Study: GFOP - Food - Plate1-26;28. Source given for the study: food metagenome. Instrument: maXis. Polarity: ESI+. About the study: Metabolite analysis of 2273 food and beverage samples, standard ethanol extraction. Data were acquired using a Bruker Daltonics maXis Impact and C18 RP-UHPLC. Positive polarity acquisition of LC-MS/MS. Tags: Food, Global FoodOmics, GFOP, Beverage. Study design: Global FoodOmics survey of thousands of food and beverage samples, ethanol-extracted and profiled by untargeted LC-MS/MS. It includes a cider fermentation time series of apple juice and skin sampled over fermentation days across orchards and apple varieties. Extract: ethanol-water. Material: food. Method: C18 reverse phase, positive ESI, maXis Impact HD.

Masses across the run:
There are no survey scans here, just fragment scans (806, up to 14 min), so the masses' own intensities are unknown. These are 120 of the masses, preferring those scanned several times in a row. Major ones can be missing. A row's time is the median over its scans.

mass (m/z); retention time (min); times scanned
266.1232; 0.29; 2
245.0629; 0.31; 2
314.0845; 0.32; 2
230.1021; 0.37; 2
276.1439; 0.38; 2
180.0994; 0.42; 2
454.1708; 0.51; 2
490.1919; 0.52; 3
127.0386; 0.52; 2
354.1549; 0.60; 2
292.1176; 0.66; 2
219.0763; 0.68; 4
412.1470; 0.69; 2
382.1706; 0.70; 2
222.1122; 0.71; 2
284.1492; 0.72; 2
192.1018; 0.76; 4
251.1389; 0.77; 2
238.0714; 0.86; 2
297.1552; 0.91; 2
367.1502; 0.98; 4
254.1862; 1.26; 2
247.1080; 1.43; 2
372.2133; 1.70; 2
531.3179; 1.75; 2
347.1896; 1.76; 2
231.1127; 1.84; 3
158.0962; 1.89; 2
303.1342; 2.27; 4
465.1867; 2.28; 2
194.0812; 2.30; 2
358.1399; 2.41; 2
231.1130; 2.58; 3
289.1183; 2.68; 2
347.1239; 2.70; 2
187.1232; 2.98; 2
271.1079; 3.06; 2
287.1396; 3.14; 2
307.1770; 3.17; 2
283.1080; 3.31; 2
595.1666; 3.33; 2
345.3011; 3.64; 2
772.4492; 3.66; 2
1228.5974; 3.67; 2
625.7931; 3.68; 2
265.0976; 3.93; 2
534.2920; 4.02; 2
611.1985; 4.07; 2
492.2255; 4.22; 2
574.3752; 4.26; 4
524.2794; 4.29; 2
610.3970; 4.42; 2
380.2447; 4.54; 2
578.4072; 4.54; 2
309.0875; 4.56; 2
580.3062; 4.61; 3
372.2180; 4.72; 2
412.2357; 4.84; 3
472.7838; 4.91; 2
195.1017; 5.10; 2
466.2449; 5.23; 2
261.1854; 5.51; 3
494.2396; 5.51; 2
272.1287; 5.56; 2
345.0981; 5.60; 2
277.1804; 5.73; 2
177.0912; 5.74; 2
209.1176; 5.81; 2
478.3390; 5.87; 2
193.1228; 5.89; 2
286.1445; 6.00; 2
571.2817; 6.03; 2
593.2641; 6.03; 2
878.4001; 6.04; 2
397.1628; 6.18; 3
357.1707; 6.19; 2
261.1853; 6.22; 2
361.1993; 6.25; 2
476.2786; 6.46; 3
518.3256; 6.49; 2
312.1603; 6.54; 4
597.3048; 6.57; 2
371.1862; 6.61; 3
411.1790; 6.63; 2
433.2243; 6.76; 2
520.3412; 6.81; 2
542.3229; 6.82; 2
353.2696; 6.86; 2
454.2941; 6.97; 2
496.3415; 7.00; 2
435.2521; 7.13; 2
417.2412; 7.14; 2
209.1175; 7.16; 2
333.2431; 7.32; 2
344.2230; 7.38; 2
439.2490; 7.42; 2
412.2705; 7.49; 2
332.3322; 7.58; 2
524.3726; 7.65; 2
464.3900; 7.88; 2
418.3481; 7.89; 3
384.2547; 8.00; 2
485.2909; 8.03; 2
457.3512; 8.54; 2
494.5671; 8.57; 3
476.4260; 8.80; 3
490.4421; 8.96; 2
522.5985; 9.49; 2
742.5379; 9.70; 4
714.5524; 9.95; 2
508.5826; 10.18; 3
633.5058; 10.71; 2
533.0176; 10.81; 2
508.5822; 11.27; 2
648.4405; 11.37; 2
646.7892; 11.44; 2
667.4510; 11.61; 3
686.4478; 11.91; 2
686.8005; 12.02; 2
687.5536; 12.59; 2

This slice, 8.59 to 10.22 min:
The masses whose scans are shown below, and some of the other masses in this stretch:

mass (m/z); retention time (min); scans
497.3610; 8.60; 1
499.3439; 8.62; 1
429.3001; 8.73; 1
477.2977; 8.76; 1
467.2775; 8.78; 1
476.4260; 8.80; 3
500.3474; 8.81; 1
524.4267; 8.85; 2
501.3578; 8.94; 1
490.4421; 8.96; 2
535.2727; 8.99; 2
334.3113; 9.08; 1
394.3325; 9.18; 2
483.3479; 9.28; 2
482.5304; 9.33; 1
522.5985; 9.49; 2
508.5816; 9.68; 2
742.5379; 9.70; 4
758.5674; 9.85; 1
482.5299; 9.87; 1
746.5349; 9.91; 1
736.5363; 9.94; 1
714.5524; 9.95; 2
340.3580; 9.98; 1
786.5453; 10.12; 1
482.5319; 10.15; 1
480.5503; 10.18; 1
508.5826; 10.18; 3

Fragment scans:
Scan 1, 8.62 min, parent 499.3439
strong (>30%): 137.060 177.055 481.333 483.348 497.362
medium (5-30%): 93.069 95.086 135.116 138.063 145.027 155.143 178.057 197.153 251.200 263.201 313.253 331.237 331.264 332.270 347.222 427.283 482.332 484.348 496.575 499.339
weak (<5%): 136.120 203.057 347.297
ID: The ion is best explained as C31H47O5+.
Assigned peaks:
m/z 93.069 C7H9+
m/z 95.086 C7H11+
m/z 135.116 C10H15+
m/z 137.060 C8H9O2+
m/z 155.143 C10H19O+
m/z 177.055 C10H9O3+
m/z 197.153 C12H21O2+
m/z 251.200 C16H27O2+
m/z 263.201 C17H27O2+
m/z 313.253 C22H33O+
m/z 331.264 C22H35O2+
m/z 347.222 C21H31O4+
m/z 427.283 C27H39O4+ (loss of C4H8O)
m/z 481.333 C31H45O4+ (loss of H2O)
m/z 499.339 C31H47O5+ precursor

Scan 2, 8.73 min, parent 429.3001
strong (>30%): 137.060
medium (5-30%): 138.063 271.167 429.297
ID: Ion formula probably C27H41O4+. (p = 0.80).
Assigned peaks:
m/z 137.060 C8H9O2+
m/z 429.297 C27H41O4+ precursor

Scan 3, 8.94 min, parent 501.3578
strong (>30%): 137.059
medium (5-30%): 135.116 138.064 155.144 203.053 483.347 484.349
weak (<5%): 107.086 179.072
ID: Ion formula probably C31H49O5+. (p = 0.89).
Assigned peaks:
m/z 107.086 C8H11+
m/z 135.116 C10H15+
m/z 137.059 C8H9O2+
m/z 483.347 C31H47O4+ (loss of H2O)

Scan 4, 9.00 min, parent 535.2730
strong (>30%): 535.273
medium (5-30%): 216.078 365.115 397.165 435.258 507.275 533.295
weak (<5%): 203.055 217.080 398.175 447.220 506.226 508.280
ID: Likely siloxane background ion. This scan alone may not settle the call. (p = 0.93)

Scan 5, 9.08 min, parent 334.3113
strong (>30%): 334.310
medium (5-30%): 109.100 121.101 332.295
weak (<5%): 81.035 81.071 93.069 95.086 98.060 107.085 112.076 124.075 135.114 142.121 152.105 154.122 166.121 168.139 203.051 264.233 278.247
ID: Composition C22H40NO+; not identified further. (p = 1.00).
Assigned peaks:
m/z 81.071 C6H9+
m/z 93.069 C7H9+
m/z 95.086 C7H11+
m/z 98.060 C5H8NO+
m/z 107.085 C8H11+
m/z 109.100 C8H13+
m/z 112.076 C6H10NO+
m/z 121.101 C9H13+
m/z 124.075 C7H10NO+
m/z 154.122 C9H16NO+
m/z 168.139 C10H18NO+
m/z 264.233 C17H30NO+ (loss of C5H10)
m/z 278.247 C18H32NO+ (loss of C4H8)
m/z 334.310 C22H40NO+ precursor

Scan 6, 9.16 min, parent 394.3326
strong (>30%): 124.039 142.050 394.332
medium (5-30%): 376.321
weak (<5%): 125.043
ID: Ion formula probably C24H44NO3+. (p = 0.53).
Assigned peaks:
m/z 124.039 C6H6NO2+
m/z 142.050 C6H8NO3+
m/z 376.321 C24H42NO2+ (loss of H2O)
m/z 394.332 C24H44NO3+ precursor

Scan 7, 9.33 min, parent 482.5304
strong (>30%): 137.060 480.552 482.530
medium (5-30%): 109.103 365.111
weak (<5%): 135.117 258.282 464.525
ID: Likely inorganic or metal-containing ion. (p = 0.80)

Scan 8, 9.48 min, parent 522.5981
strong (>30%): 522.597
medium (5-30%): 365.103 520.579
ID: Composition C36H76N+; not identified further. This scan alone may not settle the call.

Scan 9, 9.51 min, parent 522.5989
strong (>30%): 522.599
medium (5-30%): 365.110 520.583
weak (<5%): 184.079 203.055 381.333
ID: Composition C36H76N+; not identified further.

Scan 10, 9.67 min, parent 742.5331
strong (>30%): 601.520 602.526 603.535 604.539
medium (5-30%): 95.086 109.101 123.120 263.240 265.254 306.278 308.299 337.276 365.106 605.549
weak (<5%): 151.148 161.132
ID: Fragments with one fitting formula: 109.101 C8H13+, 95.086 C7H11+.

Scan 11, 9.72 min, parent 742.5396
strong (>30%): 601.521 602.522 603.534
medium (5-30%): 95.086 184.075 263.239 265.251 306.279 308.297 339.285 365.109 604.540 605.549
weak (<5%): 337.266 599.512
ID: Composition C41H77NO8P+; not identified further. (p = 0.99). Class: Glycerophospholipids.
Assigned peaks:
m/z 95.086 C7H11+
m/z 184.075 C12H10NO+
m/z 306.279 C20H36NO+
m/z 601.521 C39H69O4+
m/z 603.534 C39H71O4+
m/z 605.549 C39H73O4+

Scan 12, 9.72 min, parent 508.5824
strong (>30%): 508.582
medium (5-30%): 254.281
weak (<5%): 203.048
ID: Ion formula probably C35H74N+. This scan alone may not settle the call.

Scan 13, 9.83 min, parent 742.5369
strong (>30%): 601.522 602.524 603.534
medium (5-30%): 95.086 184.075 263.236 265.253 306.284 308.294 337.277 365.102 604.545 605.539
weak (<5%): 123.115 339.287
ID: Composition C41H77NO8P+; not identified further. (p = 0.99). Class: Glycerophospholipids.
Assigned peaks:
m/z 95.086 C7H11+
m/z 263.236 C18H31O+
m/z 265.253 C18H33O+
m/z 308.294 C20H38NO+
m/z 603.534 C39H71O4+

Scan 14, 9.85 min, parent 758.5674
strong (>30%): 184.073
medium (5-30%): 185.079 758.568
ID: Lipid: PC 34:2 (C42H80NO8P, [M+H]+).
Assigned peaks:
m/z 184.073 C5H15NO4P+
m/z 758.568 C42H81NO8P+ precursor

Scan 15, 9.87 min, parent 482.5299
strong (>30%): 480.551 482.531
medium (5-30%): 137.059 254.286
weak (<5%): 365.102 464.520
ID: Likely inorganic or metal-containing ion. (p = 0.80)

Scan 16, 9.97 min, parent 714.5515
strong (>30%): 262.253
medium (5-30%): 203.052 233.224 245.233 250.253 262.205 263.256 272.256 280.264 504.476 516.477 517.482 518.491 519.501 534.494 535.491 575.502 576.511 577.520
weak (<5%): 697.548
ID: Tentatively the lipid HexCer 34:2;O3 (C40H75NO9, [M+H]+). (p = 0.52).
Assigned peaks:
m/z 250.253 C17H32N+
m/z 262.253 C18H32N+
m/z 280.264 C18H34NO+
m/z 504.476 C33H62NO2+
m/z 516.477 C34H62NO2+
m/z 518.491 C34H64NO2+
m/z 575.502 C37H67O4+
m/z 577.520 C37H69O4+

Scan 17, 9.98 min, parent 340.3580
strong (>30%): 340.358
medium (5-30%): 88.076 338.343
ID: Likely formula C22H45NO ([M+H]+, ion C22H46NO+). (p = 0.93).
Possible structures for C22H45NO [M+H]+ (probability):
4-octadecylmorpholine, CCCCCCCCCCCCCCCCCCN1CCOCC1 0.15
N-octadecylbutanamide, CCCCCCCCCCCCCCCCCCNC(=O)CCC 0.04
not listed 0.81
Assigned peaks:
m/z 88.076 C4H10NO+
m/z 340.358 C22H46NO+ precursor

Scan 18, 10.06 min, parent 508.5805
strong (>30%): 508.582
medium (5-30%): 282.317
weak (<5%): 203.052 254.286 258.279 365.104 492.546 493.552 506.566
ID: Ion formula probably C35H74N+. This scan alone may not settle the call.

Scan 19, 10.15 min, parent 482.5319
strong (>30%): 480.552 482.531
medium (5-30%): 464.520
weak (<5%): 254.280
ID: Likely inorganic or metal-containing ion. (p = 0.80)

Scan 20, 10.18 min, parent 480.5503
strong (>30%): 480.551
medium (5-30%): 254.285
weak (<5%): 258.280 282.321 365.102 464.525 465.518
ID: Ion formula probably C33H70N+. This scan alone may not settle the call.

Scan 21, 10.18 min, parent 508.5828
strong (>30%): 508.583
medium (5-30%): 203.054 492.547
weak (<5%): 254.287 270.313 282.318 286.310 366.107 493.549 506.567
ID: Ion formula probably C35H74N+. This scan alone may not settle the call.

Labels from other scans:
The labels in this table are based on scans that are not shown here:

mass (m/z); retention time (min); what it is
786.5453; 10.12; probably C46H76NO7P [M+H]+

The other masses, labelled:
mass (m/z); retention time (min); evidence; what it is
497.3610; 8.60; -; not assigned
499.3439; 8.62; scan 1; C31H47O5+
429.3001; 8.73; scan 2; tentatively C27H41O4+
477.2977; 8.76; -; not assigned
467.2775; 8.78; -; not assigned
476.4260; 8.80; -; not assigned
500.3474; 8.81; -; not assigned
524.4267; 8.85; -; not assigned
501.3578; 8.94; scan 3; tentatively C31H49O5+
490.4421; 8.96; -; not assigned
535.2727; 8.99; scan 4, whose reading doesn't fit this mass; not assigned
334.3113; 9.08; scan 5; C22H40NO+
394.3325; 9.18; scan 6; tentatively C24H44NO3+
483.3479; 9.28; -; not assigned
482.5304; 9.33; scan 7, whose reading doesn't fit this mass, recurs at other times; not assigned (perhaps background, or a peak's tail)
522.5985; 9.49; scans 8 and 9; probably C36H76N+
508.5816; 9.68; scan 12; tentatively C35H74N+
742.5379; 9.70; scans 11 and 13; C41H77NO8P+
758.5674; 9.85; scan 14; PC 34:2, C42H80NO8P [M+H]+
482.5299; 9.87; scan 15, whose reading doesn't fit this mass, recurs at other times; not assigned (perhaps background, or a peak's tail)
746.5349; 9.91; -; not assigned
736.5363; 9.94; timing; probably [M+Na]+ of the molecule that gives 714.5524 (tentatively HexCer 34:2;O3)
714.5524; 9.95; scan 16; tentatively HexCer 34:2;O3, C40H75NO9 [M+H]+
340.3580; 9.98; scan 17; probably C22H45NO [M+H]+
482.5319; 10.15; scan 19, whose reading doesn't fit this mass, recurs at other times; not assigned (perhaps background, or a peak's tail)
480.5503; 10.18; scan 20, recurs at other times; tentatively C33H70N+ (perhaps background, or a peak's tail)
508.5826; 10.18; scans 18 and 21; tentatively C35H74N+

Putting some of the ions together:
- At 9.95 min, 2 masses probably come from one molecule, tentatively HexCer 34:2;O3 (C40H75NO9): 714.5524 [M+H]+ and 736.5363 [M+Na]+.